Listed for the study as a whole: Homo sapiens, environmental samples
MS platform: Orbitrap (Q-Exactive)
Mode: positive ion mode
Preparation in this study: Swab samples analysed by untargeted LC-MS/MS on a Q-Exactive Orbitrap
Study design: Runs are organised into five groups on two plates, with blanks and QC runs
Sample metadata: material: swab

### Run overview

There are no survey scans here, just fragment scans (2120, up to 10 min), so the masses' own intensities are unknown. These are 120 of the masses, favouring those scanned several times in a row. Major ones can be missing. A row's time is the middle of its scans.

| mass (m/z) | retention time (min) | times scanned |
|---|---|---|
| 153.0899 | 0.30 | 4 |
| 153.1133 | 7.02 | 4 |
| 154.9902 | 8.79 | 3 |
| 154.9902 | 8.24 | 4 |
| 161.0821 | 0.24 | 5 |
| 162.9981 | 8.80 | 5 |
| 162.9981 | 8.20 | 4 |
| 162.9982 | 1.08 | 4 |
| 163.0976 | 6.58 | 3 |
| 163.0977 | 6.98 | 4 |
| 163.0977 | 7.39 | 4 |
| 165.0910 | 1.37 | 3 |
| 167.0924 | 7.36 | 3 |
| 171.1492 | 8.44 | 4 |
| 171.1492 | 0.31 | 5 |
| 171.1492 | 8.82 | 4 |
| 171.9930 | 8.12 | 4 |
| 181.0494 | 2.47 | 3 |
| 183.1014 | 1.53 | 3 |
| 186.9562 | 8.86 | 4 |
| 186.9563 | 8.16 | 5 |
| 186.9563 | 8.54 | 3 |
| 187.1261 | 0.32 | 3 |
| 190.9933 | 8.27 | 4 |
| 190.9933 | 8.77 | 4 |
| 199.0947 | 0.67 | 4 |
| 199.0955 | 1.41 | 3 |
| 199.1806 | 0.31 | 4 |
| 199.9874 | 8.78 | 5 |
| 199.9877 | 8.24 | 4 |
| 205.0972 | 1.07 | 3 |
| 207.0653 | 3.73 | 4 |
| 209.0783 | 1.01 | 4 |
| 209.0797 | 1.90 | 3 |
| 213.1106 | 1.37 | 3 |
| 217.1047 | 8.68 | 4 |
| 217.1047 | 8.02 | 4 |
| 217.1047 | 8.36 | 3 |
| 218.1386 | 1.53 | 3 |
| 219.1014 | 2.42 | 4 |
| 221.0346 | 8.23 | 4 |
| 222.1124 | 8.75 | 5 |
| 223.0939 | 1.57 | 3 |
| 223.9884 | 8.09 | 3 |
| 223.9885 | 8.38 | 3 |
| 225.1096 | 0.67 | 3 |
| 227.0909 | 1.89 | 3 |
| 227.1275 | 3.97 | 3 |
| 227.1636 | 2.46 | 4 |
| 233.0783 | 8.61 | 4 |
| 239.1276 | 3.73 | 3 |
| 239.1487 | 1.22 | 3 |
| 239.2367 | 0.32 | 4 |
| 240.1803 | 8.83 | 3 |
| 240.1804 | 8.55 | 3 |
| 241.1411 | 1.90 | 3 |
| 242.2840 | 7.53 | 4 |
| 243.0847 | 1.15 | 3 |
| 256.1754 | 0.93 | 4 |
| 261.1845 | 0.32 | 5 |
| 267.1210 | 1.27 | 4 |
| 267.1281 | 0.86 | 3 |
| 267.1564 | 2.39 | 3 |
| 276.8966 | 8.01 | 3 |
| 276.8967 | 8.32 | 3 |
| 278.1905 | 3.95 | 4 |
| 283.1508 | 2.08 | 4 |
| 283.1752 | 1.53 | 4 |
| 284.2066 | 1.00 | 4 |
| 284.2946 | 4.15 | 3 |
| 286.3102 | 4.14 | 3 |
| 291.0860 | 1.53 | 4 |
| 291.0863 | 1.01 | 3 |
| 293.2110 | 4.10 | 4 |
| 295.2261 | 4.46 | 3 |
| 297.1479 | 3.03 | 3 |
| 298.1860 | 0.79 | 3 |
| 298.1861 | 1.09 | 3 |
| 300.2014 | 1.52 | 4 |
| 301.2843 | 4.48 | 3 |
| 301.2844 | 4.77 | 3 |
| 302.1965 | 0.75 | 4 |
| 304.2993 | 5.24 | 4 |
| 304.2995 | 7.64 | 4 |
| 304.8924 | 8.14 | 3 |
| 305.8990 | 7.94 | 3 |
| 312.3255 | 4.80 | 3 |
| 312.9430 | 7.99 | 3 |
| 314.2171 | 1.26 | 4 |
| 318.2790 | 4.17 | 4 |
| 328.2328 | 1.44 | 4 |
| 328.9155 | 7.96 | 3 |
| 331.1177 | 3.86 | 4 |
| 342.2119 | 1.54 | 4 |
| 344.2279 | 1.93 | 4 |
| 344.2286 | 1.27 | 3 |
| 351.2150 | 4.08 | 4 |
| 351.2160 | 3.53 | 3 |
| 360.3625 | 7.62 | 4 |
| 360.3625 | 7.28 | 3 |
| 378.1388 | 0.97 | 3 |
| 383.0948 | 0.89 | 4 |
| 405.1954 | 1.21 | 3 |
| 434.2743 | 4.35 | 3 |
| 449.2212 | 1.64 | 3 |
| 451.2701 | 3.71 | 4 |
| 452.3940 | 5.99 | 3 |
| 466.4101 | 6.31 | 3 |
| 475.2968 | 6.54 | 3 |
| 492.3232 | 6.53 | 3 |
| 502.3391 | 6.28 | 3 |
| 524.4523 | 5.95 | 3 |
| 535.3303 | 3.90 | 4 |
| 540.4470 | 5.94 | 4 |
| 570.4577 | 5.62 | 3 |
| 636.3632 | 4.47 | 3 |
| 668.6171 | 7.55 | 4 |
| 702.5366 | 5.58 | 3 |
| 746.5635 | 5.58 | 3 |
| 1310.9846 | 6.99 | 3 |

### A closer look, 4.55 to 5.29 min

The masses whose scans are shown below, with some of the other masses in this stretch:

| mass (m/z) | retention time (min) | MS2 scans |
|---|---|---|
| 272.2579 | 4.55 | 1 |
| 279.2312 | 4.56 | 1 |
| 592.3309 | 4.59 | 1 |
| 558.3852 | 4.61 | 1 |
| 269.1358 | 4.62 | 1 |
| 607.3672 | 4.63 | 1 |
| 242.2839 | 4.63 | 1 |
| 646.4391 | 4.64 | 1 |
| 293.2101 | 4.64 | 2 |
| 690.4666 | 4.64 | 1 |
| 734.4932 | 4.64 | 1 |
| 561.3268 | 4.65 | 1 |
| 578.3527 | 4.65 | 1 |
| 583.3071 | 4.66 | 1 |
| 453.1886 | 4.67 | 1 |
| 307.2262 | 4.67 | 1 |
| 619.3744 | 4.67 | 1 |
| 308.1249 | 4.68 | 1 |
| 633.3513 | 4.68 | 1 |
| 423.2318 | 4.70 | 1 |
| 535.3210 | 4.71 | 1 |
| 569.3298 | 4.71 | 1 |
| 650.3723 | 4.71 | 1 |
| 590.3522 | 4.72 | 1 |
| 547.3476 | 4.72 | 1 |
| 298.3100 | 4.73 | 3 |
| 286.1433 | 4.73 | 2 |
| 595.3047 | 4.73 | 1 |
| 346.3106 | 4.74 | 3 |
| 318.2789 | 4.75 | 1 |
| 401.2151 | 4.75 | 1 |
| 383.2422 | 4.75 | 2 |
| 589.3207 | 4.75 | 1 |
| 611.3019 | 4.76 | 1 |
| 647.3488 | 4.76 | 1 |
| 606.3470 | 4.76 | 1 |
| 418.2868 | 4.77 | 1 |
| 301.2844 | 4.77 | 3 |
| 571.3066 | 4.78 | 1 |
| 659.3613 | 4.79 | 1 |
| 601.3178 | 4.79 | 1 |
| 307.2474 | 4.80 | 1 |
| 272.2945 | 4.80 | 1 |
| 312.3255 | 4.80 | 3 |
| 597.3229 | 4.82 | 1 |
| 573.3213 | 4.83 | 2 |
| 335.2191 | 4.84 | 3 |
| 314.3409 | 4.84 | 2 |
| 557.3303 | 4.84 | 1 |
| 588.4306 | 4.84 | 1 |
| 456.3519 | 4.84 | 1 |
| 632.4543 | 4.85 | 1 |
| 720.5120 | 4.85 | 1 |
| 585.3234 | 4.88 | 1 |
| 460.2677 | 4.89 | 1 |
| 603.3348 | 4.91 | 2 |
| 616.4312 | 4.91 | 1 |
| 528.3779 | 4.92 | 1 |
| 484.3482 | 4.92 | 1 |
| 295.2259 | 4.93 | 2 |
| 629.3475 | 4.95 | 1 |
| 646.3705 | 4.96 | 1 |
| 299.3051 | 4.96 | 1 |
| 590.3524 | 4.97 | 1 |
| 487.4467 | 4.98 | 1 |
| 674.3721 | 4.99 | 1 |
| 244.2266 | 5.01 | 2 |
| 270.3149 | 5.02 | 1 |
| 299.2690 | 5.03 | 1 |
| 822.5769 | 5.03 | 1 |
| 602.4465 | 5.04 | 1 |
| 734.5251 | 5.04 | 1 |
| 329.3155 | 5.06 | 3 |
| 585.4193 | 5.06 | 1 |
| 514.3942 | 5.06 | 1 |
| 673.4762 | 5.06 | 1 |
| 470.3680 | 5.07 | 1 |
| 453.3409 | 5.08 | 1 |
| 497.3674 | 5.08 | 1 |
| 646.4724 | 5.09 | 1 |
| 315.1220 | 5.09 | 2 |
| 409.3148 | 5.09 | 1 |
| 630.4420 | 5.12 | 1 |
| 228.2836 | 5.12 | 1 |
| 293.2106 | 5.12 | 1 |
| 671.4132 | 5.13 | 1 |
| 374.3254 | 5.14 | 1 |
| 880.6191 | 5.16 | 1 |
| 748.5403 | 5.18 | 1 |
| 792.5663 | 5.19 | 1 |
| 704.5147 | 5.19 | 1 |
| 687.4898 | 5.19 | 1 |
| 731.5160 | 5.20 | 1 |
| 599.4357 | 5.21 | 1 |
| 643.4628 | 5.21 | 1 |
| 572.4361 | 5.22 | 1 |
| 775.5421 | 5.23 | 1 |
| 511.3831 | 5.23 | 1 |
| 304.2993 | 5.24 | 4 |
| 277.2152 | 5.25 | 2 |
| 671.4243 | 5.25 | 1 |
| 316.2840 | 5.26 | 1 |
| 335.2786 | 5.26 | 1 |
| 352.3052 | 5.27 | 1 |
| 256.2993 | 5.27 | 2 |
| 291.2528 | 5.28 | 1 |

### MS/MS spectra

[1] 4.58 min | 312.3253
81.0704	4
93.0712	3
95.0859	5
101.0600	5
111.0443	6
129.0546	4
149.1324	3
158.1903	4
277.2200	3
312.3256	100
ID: Composition C20H42NO+; not identified further. A better scan would help confirm this.

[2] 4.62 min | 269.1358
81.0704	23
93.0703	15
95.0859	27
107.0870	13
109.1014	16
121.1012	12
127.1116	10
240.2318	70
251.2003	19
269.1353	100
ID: Ion formula probably C12H22NaO5+. (p = 0.56).
Peak assignments: 81.0704: C6H9+; 93.0703: C7H9+; 95.0859: C7H11+; 109.1014: C8H13+; 121.1012: C9H13+; 127.1116: C8H15O+; 269.1353: C12H22NaO5+ (precursor)

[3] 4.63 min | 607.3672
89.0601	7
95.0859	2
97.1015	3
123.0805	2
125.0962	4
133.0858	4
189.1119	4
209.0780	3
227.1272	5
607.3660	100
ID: C28H56NaO12+; most likely C28H56O12 as [M+Na]+. No structure assigned. Another ion of the same compound would help confirm this. (p = 0.84).
Peak assignments: 89.0601: C4H9O2+; 95.0859: C7H11+; 97.1015: C7H13+; 123.0805: C8H11O+; 125.0962: C8H13O+; 189.1119: C9H17O4+; 227.1272: C12H19O4+; 607.3660: C28H56NaO12+ (precursor)

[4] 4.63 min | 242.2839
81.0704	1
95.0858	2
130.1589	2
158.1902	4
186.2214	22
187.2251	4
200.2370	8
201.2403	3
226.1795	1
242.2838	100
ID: Composition C16H36N+; not identified further. (p = 1.00).
Peak assignments: 130.1589: C8H20N+; 158.1902: C10H24N+ (C6H12 lost); 186.2214: C12H28N+ (C4H8 lost); 200.2370: C13H30N+ (C3H6 lost); 242.2838: C16H36N+ (precursor)

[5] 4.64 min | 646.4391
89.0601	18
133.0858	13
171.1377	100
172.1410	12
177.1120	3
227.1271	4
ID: [M+NH4]+ of C30H60O13; best candidate, uncertain: CCCCCCCC(=O)OCCOCCOCCOCCOCCOCCOCCOCCOCCOCCOCCO. A better scan would help confirm this. (p = 0.64).
Ranked candidates for C30H60O13 [M+NH4]+: CCCCCCCC(=O)OCCOCCOCCOCCOCCOCCOCCOCCOCCOCCOCCO, p=0.64; CCCCC(CC)C(=O)OCCOCCOCCOCCOCCOCCOCCOCCOCCOCCOCCO, p=0.06; not listed, p=0.30
Peak assignments: 89.0601: C4H9O2+; 171.1377: C10H19O2+

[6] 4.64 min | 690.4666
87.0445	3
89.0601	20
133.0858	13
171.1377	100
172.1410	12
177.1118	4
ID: Likely CCCCCCCC(=O)OCCOCCOCCOCCOCCOCCOCCOCCOCCOCCOCCOCCO (C32H64O14, [M+NH4]+). (p = 0.76). Likely class: Fatty Acyls.
Ranked candidates for C32H64O14 [M+NH4]+: CCCCCCCC(=O)OCCOCCOCCOCCOCCOCCOCCOCCOCCOCCOCCOCCO, p=0.76; not listed, p=0.24
Peak assignments: 89.0601: C4H9O2+ (*CCOCCO); 171.1377: C10H19O2+ (*CCOC(=O)CCCCCCC)

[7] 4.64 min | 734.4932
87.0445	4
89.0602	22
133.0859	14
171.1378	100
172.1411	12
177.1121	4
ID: Likely CCCCCCCC(=O)OCCOCCOCCOCCOCCOCCOCCOCCOCCOCCOCCOCCOCCO (C34H68O15, [M+NH4]+). (p = 0.73). Likely class: Fatty Acyls.
Ranked candidates for C34H68O15 [M+NH4]+: CCCCCCCC(=O)OCCOCCOCCOCCOCCOCCOCCOCCOCCOCCOCCOCCOCCO, p=0.73; CCCCC(CC)C(=O)OCCOCCOCCOCCOCCOCCOCCOCCOCCOCCOCCOCCOCCO, p=0.04; not listed, p=0.23
Peak assignments: 89.0602: C4H9O2+ (*CCOCCO); 171.1378: C10H19O2+ (*CCOC(=O)CCCCCCC); 177.1121: C8H17O4+ (*CCOCCOCCOCCO)

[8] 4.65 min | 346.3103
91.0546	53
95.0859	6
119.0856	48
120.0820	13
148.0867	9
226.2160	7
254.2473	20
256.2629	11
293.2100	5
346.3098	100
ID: Composition C23H40NO+; not identified further. (p = 0.99).
Peak assignments: 91.0546: C7H7+; 95.0859: C7H11+; 119.0856: C9H11+; 226.2160: C14H28NO+; 254.2473: C16H32NO+ (C7H8 lost); 256.2629: C16H34NO+ (C7H6 lost); 346.3098: C23H40NO+ (precursor)

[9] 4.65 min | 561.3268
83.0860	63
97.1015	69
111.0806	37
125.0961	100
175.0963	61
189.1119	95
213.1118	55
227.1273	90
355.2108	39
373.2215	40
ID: Ion formula probably C28H49O11+.
Peak assignments: 83.0860: C6H11+; 97.1015: C7H13+; 111.0806: C7H11O+; 125.0961: C8H13O+; 175.0963: C8H15O4+; 189.1119: C9H17O4+; 213.1118: C11H17O4+; 227.1273: C12H19O4+; 355.2108: C19H31O6+; 373.2215: C19H33O7+

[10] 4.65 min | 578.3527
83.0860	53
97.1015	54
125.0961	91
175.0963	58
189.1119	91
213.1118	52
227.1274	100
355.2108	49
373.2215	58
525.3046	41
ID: Ion formula probably C28H52NO11+.
Peak assignments: 83.0860: C6H11+; 97.1015: C7H13+; 125.0961: C8H13O+; 175.0963: C8H15O4+; 189.1119: C9H17O4+; 213.1118: C11H17O4+; 227.1274: C12H19O4+; 355.2108: C19H31O6+; 373.2215: C19H33O7+; 525.3046: C28H45O9+ (2 H2O + NH3 lost)

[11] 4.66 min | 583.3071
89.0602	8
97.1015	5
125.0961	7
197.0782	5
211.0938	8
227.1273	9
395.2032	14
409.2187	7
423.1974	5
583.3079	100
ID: Ion formula probably C28H48NaO11+. (p = 0.57).
Peak assignments: 89.0602: C4H9O2+; 97.1015: C7H13+; 125.0961: C8H13O+; 197.0782: C8H14NaO4+; 211.0938: C9H16NaO4+; 227.1273: C12H19O4+; 395.2032: C19H32NaO7+; 409.2187: C20H34NaO7+; 423.1974: C20H32NaO8+; 583.3079: C28H48NaO11+ (precursor)

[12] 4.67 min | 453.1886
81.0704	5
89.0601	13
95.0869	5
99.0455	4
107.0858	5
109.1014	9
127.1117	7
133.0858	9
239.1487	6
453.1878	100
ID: Small ions: 109.1014 C8H13+, 107.0858 C8H11+, 89.0601 C4H9O2+, 81.0704 C6H9+. Commonly read as 89.0601 (polyethylene glycol unit), though other structures fit. Formula: undetermined. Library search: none. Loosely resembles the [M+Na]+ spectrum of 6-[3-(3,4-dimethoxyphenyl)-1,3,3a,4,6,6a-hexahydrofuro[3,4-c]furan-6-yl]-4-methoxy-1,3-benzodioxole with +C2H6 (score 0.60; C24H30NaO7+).

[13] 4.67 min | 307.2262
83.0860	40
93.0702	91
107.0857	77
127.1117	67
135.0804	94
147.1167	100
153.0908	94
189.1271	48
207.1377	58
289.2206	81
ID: C19H31O3+; most likely C19H30O3 as [M+H]+. No structure assigned. (p = 0.80).
Peak assignments: 83.0860: C6H11+; 93.0702: C7H9+; 107.0857: C8H11+; 127.1117: C8H15O+; 135.0804: C9H11O+; 147.1167: C11H15+; 153.0908: C9H13O2+; 189.1271: C13H17O+; 207.1377: C13H19O2+

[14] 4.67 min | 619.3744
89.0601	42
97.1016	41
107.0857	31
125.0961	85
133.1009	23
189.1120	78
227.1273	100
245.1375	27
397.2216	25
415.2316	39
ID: Small ions: 125.0961 C8H13O+, 107.0857 C8H11+, 97.1016 C7H13+, 89.0601 C4H9O2+. Commonly read as 89.0601 (polyethylene glycol unit), though other structures fit. Formula: undetermined. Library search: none.

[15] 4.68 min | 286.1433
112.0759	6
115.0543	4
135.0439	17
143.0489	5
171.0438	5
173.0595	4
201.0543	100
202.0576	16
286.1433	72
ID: [M+H]+ of Piperine (C17H19NO3); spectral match. O=C(C=CC=Cc1ccc2c(c1)OCO2)N1CCCCC1 A positional isomer or stereoisomer could give the same spectrum.
Peak assignments: 112.0759: C6H10NO+ (*C(=O)N1CCCCC1); 115.0543: C9H7+; 135.0439: C8H7O2+; 143.0489: C10H7O+; 171.0438: C11H7O2+; 173.0595: C11H9O2+ (*C=CC=Cc1ccc2c(c1)OCO2); 201.0543: C12H9O3+ (*C(=O)C=CC=Cc1ccc2c(c1)OCO2); 286.1433: C17H20NO3+ (precursor)

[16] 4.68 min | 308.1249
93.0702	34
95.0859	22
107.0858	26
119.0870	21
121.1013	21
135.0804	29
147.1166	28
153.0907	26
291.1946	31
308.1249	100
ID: Comes out with scan 15, and the two masses fit one molecule, C17H19NO3, as [M+H]+ there and [M+Na]+ here. [M+Na]+ of C17H19NO3; best candidate, uncertain: Piperine, O=C(C=CC=Cc1ccc2c(c1)OCO2)N1CCCCC1. (p = 0.67). Likely class: Benzodioxoles. Another ion of the same compound would help confirm this.
Peak assignments: 93.0702: C7H9+; 95.0859: C7H11+; 107.0858: C8H11+; 121.1013: C9H13+; 135.0804: C9H11O+; 147.1166: C11H15+; 153.0907: C9H13O2+; 308.1249: C17H19NNaO3+ (precursor)

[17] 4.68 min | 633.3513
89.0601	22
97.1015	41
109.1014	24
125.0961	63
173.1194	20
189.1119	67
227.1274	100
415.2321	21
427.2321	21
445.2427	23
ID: Small ions: 125.0961 C8H13O+, 109.1014 C8H13+, 97.1015 C7H13+, 89.0601 C4H9O2+. Commonly read as 89.0601 (polyethylene glycol unit), though other structures fit. Formula: undetermined. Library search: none.

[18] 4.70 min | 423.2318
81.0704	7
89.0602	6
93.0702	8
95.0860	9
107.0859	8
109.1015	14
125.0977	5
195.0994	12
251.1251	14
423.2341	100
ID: Small ions: 109.1015 C8H13+, 107.0859 C8H11+, 95.0860 C7H11+, 93.0702 C7H9+, 89.0602 C4H9O2+, 81.0704 C6H9+. Commonly read as 89.0602 (polyethylene glycol unit), though other structures fit. Formula: undetermined. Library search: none.

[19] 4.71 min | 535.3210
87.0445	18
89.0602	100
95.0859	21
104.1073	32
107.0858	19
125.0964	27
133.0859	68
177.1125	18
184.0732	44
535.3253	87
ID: Small ions: 125.0964 C8H13O+, 107.0858 C8H11+, 104.1073 C5H14NO+, 95.0859 C7H11+, 89.0602 C4H9O2+, 87.0445 C4H7O2+. Commonly read as 104.1073 (choline), 89.0602 (polyethylene glycol unit), though other structures fit. Formula: undetermined. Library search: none.

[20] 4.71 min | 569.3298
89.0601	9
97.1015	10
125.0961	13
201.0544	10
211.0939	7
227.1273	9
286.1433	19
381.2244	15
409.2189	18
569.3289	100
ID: Composition C28H50NaO10+; not identified further. A better scan would help confirm this. (p = 0.96).
Peak assignments: 89.0601: C4H9O2+; 97.1015: C7H13+; 125.0961: C8H13O+; 201.0544: C12H9O3+; 211.0939: C9H16NaO4+; 227.1273: C12H19O4+; 381.2244: C19H34NaO6+; 409.2189: C20H34NaO7+; 569.3289: C28H50NaO10+ (precursor)

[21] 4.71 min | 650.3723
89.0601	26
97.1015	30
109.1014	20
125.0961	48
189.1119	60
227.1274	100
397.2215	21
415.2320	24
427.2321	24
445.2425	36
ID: Ion formula probably C31H56NO13+.
Peak assignments: 89.0601: C4H9O2+; 97.1015: C7H13+; 109.1014: C8H13+; 125.0961: C8H13O+; 189.1119: C9H17O4+; 227.1274: C12H19O4+; 397.2215: C21H33O7+; 415.2320: C21H35O8+; 427.2321: C22H35O8+; 445.2425: C22H37O9+

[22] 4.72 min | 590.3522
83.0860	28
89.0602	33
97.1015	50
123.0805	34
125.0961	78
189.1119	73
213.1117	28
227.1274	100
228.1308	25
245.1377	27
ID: Ion formula probably C29H52NO11+. This spectrum alone may not be enough to confirm it. (p = 0.66).
Peak assignments: 83.0860: C6H11+; 89.0602: C4H9O2+; 97.1015: C7H13+; 123.0805: C8H11O+; 125.0961: C8H13O+; 189.1119: C9H17O4+; 213.1117: C11H17O4+; 227.1274: C12H19O4+; 245.1377: C12H21O5+

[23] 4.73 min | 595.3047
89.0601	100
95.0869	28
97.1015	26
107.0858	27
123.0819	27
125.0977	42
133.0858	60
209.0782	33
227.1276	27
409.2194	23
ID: Small ions: 107.0858 C8H11+, 97.1015 C7H13+, 89.0601 C4H9O2+. Commonly read as 89.0601 (polyethylene glycol unit), though other structures fit. Formula: undetermined. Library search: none.

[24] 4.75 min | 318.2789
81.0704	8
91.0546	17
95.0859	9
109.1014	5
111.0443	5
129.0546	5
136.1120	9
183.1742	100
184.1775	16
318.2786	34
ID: C21H36NO+; most likely C21H36NO as [M]+. No structure assigned. (p = 0.80).
Ranked candidates for C21H36NO [M]+: CCCCCCCCC(=O)CCC[N+](C)(C)Cc1ccccc1 (in silico), p=0.13; not listed, p=0.87
Peak assignments: 81.0704: C6H9+; 91.0546: C7H7+; 95.0859: C7H11+; 109.1014: C8H13+; 136.1120: C9H14N+; 183.1742: C12H23O+; 318.2786: C21H36NO+ (precursor)

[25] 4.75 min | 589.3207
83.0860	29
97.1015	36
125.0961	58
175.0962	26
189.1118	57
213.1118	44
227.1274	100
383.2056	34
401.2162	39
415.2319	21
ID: Ion formula probably C29H49O12+.
Peak assignments: 83.0860: C6H11+; 97.1015: C7H13+; 125.0961: C8H13O+; 175.0962: C8H15O4+; 189.1118: C9H17O4+; 213.1118: C11H17O4+; 227.1274: C12H19O4+; 383.2056: C20H31O7+; 401.2162: C20H33O8+; 415.2319: C21H35O8+

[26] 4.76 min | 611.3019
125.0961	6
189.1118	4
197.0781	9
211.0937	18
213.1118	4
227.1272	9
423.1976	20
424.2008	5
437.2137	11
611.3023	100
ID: Ion formula probably C29H48NaO12+.
Peak assignments: 125.0961: C8H13O+; 189.1118: C9H17O4+; 197.0781: C8H14NaO4+; 211.0937: C9H16NaO4+; 213.1118: C11H17O4+; 227.1272: C12H19O4+; 423.1976: C20H32NaO8+; 437.2137: C21H34NaO8+; 611.3023: C29H48NaO12+ (precursor)

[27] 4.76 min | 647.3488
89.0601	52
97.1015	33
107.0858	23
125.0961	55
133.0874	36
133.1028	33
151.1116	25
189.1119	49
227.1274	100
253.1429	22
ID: Small ions: 107.0858 C8H11+, 97.1015 C7H13+, 89.0601 C4H9O2+. Commonly read as 89.0601 (polyethylene glycol unit), though other structures fit. Formula: undetermined. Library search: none.

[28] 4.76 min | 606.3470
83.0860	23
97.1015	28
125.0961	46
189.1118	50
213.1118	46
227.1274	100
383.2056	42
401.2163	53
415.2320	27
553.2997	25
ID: Ion formula probably C29H52NO12+.
Peak assignments: 83.0860: C6H11+; 97.1015: C7H13+; 125.0961: C8H13O+; 189.1118: C9H17O4+; 213.1118: C11H17O4+; 227.1274: C12H19O4+; 383.2056: C20H31O7+; 401.2163: C20H33O8+; 415.2320: C21H35O8+; 553.2997: C29H45O10+ (2 H2O + NH3 lost)

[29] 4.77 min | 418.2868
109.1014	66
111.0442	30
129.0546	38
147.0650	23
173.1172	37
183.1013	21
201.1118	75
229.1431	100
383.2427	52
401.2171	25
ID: Small ions: 111.0442 C6H7O2+, 109.1014 C8H13+. Formula: undetermined. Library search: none.

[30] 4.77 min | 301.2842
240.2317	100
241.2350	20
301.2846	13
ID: Likely lauramidopropyl dimethylamine oxide, CCCCCCCCCCCC(=O)NCCC[N+](C)(C)[O-] or a close isomer (C17H36N2O2, [M+H]+). (p = 0.76).
Peak assignments: 240.2317: C15H30NO+ (C2H7NO lost); 301.2846: C17H37N2O2+ (precursor)

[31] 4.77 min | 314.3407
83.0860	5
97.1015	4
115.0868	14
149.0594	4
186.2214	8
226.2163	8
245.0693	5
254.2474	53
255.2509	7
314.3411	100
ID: Composition C20H44NO+; not identified further. A better scan would help confirm this.

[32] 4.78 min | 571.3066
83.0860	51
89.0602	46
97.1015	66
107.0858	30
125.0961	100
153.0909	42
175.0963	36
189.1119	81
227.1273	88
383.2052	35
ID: Small ions: 107.0858 C8H11+, 97.1015 C7H13+, 89.0602 C4H9O2+, 83.0860 C6H11+. Commonly read as 89.0602 (polyethylene glycol unit), though other structures fit. Ranked ion formulas (unconfirmed): C24H47N2O13+, score 0.17. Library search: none.

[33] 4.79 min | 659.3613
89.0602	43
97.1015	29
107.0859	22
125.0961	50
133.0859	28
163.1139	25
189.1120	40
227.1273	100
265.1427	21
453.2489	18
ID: Small ions: 107.0859 C8H11+, 97.1015 C7H13+, 89.0602 C4H9O2+. Commonly read as 89.0602 (polyethylene glycol unit), though other structures fit. Formula: undetermined. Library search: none.

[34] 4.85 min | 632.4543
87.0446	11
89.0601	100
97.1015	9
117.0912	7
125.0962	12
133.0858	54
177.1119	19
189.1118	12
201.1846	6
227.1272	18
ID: [M+NH4]+ of C30H62O12; a weak lead is CCCCCCCCOCCOCCOCCOCCOCCOCCOCCOCCOCCOCCOCCO or something close to it. (p = 0.51).
Ranked candidates for C30H62O12 [M+NH4]+: CCCCCCCCOCCOCCOCCOCCOCCOCCOCCOCCOCCOCCOCCO, p=0.37; not listed, p=0.63
Peak assignments: 87.0446: C4H7O2+; 89.0601: C4H9O2+; 97.1015: C7H13+; 117.0912: C6H13O2+; 125.0962: C8H13O+; 177.1119: C8H17O4+; 189.1118: C9H17O4+; 201.1846: C12H25O2+; 227.1272: C12H19O4+

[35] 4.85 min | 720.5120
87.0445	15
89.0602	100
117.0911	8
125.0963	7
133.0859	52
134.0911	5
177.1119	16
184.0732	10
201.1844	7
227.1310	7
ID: [M+NH4]+ of C34H70O14; a weak lead is CCCCCCCCOCCOCCOCCOCCOCCOCCOCCOCCOCCOCCOCCOCCOCCO or something close to it. A better scan would help confirm this. (p = 0.50).
Ranked candidates for C34H70O14 [M+NH4]+: CCCCCCCCOCCOCCOCCOCCOCCOCCOCCOCCOCCOCCOCCOCCOCCO, p=0.35; not listed, p=0.65
Peak assignments: 87.0445: C4H7O2+; 89.0602: C4H9O2+; 117.0911: C6H13O2+; 125.0963: C8H13O+; 177.1119: C8H17O4+; 201.1844: C12H25O2+

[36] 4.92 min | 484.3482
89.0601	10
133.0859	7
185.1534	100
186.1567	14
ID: [M+NH4]+ of C23H46O9; best candidate, uncertain: CCCCCCCCC(=O)OCCOCCOCCOCCOCCOCCOCCO. (p = 0.63).
Ranked candidates for C23H46O9 [M+NH4]+: CCCCCCCCC(=O)OCCOCCOCCOCCOCCOCCOCCO, p=0.63; not listed, p=0.37
Peak assignments: 89.0601: C4H9O2+; 185.1534: C11H21O2+

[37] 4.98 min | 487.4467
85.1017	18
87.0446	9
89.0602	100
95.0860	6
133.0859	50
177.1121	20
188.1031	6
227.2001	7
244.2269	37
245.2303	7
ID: Composition C28H59N2O4+; not identified further. A better scan would help confirm this. (p = 0.92).
Ranked candidates for C14H29NO2 [2M+H]+: N-lauroylethanolamine, CCCCCCCCCCCC(=O)NCCO, p=0.16; not listed, p=0.84
Peak assignments: 85.1017: C6H13+; 87.0446: C4H7O2+; 95.0860: C7H11+; 227.2001: C14H27O2+; 244.2269: C14H30NO2+

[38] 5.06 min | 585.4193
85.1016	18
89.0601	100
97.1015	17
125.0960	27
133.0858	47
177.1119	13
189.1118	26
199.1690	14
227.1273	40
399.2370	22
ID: C29H61O11+; most likely C29H60O11 as [M+H]+. No structure assigned. (p = 0.82).
Ranked candidates for C29H60O11 [M+H]+: CCCCCCCCCOCCOCCOCCOCCOCCOCCOCCOCCOCCOCCO, p=0.34; not listed, p=0.66
Peak assignments: 85.1016: C6H13+; 89.0601: C4H9O2+; 97.1015: C7H13+; 125.0960: C8H13O+; 177.1119: C8H17O4+; 189.1118: C9H17O4+; 199.1690: C12H23O2+; 227.1273: C12H19O4+

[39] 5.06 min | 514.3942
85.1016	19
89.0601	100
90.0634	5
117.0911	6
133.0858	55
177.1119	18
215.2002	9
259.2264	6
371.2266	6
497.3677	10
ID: [M+NH4]+ of C25H52O9; best candidate, uncertain: CCCCCCCCCOCCOCCOCCOCCOCCOCCOCCOCCO. (p = 0.65). Likely class: Organooxygen compounds.
Ranked candidates for C25H52O9 [M+NH4]+: CCCCCCCCCOCCOCCOCCOCCOCCOCCOCCOCCO, p=0.65; not listed, p=0.35
Peak assignments: 85.1016: C6H13+; 89.0601: C4H9O2+; 117.0911: C6H13O2+; 177.1119: C8H17O4+; 215.2002: C13H27O2+; 259.2264: C15H31O3+; 371.2266: C16H35O9+; 497.3677: C25H53O9+ (NH3 lost)

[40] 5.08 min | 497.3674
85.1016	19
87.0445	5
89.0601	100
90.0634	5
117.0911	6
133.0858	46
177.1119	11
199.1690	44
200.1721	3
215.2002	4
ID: Elutes with scan 39, and the two masses fit one molecule, C25H52O9, as [M+NH4]+ there and [M+H]+ here. Without that clue: Ranked ion formulas (unconfirmed): C25H53O9+, score 0.55. If right, neutral C25H52O9, [M+H]+. Under C25H53O9+: fragment formulas: 199.1690 C12H23O2+, 177.1119 C8H17O4+, 117.0911 C6H13O2+, 89.0601 C4H9O2+, 87.0445 C4H7O2+, 85.1016 C6H13+. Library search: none.

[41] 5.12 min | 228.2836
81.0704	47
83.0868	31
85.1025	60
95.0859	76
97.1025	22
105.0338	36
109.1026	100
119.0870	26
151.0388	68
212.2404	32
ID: Formula: undetermined. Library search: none.

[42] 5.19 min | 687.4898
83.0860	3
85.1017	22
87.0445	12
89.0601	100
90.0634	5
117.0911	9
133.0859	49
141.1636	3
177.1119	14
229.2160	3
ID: [M+H]+ of C34H70O13; a weak lead is CCCCCCCCCCOCCOCCOCCOCCOCCOCCOCCOCCOCCOCCOCCOCCO or something close to it. (p = 0.69).
Peak assignments: 85.1017: C6H13+; 87.0445: C4H7O2+; 89.0601: C4H9O2+; 117.0911: C6H13O2+; 177.1119: C8H17O4+

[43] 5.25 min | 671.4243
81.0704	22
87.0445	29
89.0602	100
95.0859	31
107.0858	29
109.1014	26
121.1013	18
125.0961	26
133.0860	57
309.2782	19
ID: Small ions: 125.0961 C8H13O+, 121.1013 C9H13+, 109.1014 C8H13+, 107.0858 C8H11+, 95.0859 C7H11+, 89.0602 C4H9O2+, 87.0445 C4H7O2+, 81.0704 C6H9+. Commonly read as 89.0602 (polyethylene glycol unit), though other structures fit. Formula: undetermined. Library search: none.

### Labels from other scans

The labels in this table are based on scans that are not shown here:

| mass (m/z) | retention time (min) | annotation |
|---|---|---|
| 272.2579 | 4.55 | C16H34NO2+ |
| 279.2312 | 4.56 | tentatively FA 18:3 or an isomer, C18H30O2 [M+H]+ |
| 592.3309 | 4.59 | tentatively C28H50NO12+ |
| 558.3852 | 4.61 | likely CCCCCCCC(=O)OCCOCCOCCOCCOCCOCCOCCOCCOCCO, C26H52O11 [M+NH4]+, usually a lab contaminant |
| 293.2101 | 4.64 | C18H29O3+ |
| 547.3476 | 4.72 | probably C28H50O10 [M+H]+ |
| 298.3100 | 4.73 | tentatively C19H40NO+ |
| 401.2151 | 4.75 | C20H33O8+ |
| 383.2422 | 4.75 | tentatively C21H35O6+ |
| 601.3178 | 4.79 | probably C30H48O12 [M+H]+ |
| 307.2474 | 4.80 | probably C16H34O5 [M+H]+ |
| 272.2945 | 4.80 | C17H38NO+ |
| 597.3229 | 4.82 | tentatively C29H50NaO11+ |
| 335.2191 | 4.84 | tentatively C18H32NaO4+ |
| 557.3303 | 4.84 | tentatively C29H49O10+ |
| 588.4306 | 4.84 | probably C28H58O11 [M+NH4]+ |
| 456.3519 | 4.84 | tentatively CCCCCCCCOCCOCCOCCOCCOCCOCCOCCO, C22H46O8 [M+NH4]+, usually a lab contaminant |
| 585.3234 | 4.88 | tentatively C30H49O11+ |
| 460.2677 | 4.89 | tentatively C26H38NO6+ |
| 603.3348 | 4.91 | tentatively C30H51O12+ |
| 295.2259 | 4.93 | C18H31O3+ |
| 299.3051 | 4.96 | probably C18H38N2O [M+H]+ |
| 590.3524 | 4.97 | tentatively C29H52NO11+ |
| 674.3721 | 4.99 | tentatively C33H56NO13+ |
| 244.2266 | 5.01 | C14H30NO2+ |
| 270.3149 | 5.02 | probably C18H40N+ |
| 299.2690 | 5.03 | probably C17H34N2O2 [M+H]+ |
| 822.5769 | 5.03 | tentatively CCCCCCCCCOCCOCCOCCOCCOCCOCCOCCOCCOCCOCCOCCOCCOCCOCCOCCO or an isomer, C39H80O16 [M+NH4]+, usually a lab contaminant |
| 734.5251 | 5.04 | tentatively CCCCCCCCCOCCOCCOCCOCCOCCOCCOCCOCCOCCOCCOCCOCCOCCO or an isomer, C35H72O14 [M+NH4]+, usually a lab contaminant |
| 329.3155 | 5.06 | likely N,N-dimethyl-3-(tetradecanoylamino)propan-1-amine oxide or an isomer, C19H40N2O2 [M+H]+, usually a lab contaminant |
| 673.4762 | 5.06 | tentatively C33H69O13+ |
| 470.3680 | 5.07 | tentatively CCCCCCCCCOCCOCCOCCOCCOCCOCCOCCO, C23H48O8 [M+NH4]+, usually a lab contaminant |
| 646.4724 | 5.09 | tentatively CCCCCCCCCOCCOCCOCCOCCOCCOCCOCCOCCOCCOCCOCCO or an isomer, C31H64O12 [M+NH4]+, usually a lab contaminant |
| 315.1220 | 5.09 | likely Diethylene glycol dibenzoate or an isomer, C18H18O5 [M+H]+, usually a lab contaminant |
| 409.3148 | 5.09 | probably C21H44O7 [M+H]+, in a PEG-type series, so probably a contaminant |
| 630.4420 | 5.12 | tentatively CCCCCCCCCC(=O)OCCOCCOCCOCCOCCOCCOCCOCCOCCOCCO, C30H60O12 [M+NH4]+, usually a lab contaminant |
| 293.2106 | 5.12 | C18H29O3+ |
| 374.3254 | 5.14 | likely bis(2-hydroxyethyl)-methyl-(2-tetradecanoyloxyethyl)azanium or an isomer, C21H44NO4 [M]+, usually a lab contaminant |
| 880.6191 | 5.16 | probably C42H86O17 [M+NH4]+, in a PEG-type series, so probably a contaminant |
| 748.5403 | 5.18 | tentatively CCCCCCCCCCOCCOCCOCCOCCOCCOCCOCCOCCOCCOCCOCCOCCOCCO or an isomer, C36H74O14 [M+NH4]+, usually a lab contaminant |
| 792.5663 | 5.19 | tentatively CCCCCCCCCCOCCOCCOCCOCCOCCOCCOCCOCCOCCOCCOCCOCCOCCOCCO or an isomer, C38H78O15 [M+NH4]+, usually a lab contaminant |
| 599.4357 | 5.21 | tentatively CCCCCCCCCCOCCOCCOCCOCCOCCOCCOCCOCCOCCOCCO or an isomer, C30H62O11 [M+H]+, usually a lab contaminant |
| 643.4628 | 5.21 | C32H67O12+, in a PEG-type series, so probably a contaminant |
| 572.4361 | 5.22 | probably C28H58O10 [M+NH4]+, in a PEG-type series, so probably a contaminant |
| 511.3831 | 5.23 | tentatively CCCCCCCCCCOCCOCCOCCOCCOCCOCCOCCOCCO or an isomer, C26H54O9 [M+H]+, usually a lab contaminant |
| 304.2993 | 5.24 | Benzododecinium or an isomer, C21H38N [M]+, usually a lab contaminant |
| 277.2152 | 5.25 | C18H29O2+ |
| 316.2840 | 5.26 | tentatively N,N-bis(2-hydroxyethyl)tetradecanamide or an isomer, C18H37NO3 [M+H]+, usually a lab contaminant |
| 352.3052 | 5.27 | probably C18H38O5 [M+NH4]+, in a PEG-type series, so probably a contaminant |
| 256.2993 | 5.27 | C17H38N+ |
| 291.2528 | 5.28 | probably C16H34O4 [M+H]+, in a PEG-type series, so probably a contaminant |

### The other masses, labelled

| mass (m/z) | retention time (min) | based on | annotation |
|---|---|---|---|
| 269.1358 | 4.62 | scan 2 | tentatively C12H22NaO5+ |
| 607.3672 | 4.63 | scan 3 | probably C28H56O12 [M+Na]+ |
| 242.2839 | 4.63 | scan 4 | C16H36N+ |
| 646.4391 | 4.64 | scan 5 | tentatively CCCCCCCC(=O)OCCOCCOCCOCCOCCOCCOCCOCCOCCOCCOCCO, C30H60O13 [M+NH4]+, usually a lab contaminant |
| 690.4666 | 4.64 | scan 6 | likely CCCCCCCC(=O)OCCOCCOCCOCCOCCOCCOCCOCCOCCOCCOCCOCCO, C32H64O14 [M+NH4]+, usually a lab contaminant |
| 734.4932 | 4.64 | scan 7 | likely CCCCCCCC(=O)OCCOCCOCCOCCOCCOCCOCCOCCOCCOCCOCCOCCOCCO, C34H68O15 [M+NH4]+, usually a lab contaminant |
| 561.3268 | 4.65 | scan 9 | tentatively C28H49O11+ |
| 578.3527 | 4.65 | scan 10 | tentatively C28H52NO11+ |
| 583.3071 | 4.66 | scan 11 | tentatively C28H48NaO11+ |
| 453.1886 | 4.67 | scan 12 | unlabelled |
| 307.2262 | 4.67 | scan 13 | probably C19H30O3 [M+H]+ |
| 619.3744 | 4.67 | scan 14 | unlabelled |
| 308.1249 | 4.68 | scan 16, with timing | probably [M+Na]+ of the molecule that gives 286.1433 (putatively Piperine) |
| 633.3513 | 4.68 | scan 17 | unlabelled |
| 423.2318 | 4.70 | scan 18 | unlabelled |
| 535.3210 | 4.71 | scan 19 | unlabelled |
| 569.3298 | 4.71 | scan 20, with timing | probably [M+Na]+ of the molecule that gives 547.3476 (C28H50O10) |
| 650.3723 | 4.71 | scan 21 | tentatively C31H56NO13+ |
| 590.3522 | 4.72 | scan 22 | tentatively C29H52NO11+ |
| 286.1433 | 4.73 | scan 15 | putatively Piperine, C17H19NO3 [M+H]+ |
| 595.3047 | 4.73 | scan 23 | unlabelled |
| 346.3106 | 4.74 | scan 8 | C23H40NO+ |
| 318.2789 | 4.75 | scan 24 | probably C21H36NO [M]+ |
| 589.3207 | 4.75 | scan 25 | tentatively C29H49O12+ |
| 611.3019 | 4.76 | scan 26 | tentatively C29H48NaO12+ |
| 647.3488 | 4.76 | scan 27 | unlabelled |
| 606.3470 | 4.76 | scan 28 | tentatively C29H52NO12+ |
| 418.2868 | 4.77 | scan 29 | unlabelled |
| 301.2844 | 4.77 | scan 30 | likely lauramidopropyl dimethylamine oxide or an isomer, C17H36N2O2 [M+H]+, usually a lab contaminant |
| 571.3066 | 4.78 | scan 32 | unlabelled |
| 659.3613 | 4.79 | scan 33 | unlabelled |
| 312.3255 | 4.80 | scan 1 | probably C20H42NO+ |
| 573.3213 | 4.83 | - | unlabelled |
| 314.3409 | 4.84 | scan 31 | probably C20H44NO+ |
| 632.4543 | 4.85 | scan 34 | tentatively CCCCCCCCOCCOCCOCCOCCOCCOCCOCCOCCOCCOCCOCCO or an isomer, C30H62O12 [M+NH4]+, usually a lab contaminant |
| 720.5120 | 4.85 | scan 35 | tentatively CCCCCCCCOCCOCCOCCOCCOCCOCCOCCOCCOCCOCCOCCOCCOCCO or an isomer, C34H70O14 [M+NH4]+, usually a lab contaminant |
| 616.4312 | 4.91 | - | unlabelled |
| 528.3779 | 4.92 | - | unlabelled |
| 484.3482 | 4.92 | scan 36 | tentatively CCCCCCCCC(=O)OCCOCCOCCOCCOCCOCCOCCO, C23H46O9 [M+NH4]+, usually a lab contaminant |
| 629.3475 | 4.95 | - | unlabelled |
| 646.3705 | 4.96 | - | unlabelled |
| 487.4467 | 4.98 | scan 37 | probably C28H59N2O4+ |
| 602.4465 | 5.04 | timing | probably [M+NH4]+ of the molecule that gives 585.4193 (C29H60O11) |
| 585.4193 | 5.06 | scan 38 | probably C29H60O11 [M+H]+ |
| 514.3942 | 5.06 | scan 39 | tentatively CCCCCCCCCOCCOCCOCCOCCOCCOCCOCCOCCO, C25H52O9 [M+NH4]+, usually a lab contaminant |
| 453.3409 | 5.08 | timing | probably [M+H]+ of the molecule that gives 470.3680 (tentatively CCCCCCCCCOCCOCCOCCOCCOCCOCCOCCO), usually a lab contaminant |
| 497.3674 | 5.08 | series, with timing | probably [M+H]+ of the molecule that gives 514.3942 (tentatively CCCCCCCCCOCCOCCOCCOCCOCCOCCOCCOCCO), usually a lab contaminant |
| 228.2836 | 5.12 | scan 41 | unlabelled |
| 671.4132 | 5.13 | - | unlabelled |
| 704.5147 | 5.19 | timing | probably [M+NH4]+ of the molecule that gives 687.4898 (C34H70O13), usually a lab contaminant |
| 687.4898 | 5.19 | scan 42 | tentatively CCCCCCCCCCOCCOCCOCCOCCOCCOCCOCCOCCOCCOCCOCCOCCO or an isomer, C34H70O13 [M+H]+, usually a lab contaminant |
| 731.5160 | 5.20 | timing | probably [M+H]+ of the molecule that gives 748.5403 (C36H74O14), usually a lab contaminant |
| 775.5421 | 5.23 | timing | probably [M+H]+ of the molecule that gives 792.5663 (C38H78O15), usually a lab contaminant |
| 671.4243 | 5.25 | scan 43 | unlabelled |
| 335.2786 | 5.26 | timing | probably [M+H]+ of the molecule that gives 352.3052 (C18H38O5), in a PEG-type series, so probably a contaminant |

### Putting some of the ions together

- At 4.72 min, 2 masses probably come from one molecule, C28H50O10: 547.3476 [M+H]+ and 569.3298 [M+Na]+.
- At 4.73 min, 2 masses probably come from one molecule, putatively Piperine (C17H19NO3): 286.1433 [M+H]+ and 308.1249 [M+Na]+.
- At 5.06 min, 2 masses probably come from one molecule, C29H60O11: 585.4193 [M+H]+ and 602.4465 [M+NH4]+.
- At 5.06 min, 2 masses probably come from one molecule, tentatively CCCCCCCCCOCCOCCOCCOCCOCCOCCOCCOCCO (C25H52O9), usually a lab contaminant: 514.3942 [M+NH4]+ and 497.3674 [M+H]+.
- At 5.07 min, 2 masses probably come from one molecule, tentatively CCCCCCCCCOCCOCCOCCOCCOCCOCCOCCO (C23H48O8), usually a lab contaminant: 470.3680 [M+NH4]+ and 453.3409 [M+H]+.
- At 5.18 min, 2 masses probably come from one molecule, tentatively CCCCCCCCCCOCCOCCOCCOCCOCCOCCOCCOCCOCCOCCOCCOCCOCCO or an isomer (C36H74O14), usually a lab contaminant: 748.5403 [M+NH4]+ and 731.5160 [M+H]+.
- At 5.19 min, 2 masses probably come from one molecule, tentatively CCCCCCCCCCOCCOCCOCCOCCOCCOCCOCCOCCOCCOCCOCCOCCOCCOCCO or an isomer (C38H78O15), usually a lab contaminant: 792.5663 [M+NH4]+ and 775.5421 [M+H]+.
- At 5.19 min, 2 masses probably come from one molecule, tentatively CCCCCCCCCCOCCOCCOCCOCCOCCOCCOCCOCCOCCOCCOCCOCCO or an isomer (C34H70O13), usually a lab contaminant: 687.4898 [M+H]+ and 704.5147 [M+NH4]+.
- At 5.27 min, 2 masses probably come from one molecule, C18H38O5, in a PEG-type series, so probably a contaminant: 352.3052 [M+NH4]+ and 335.2786 [M+H]+.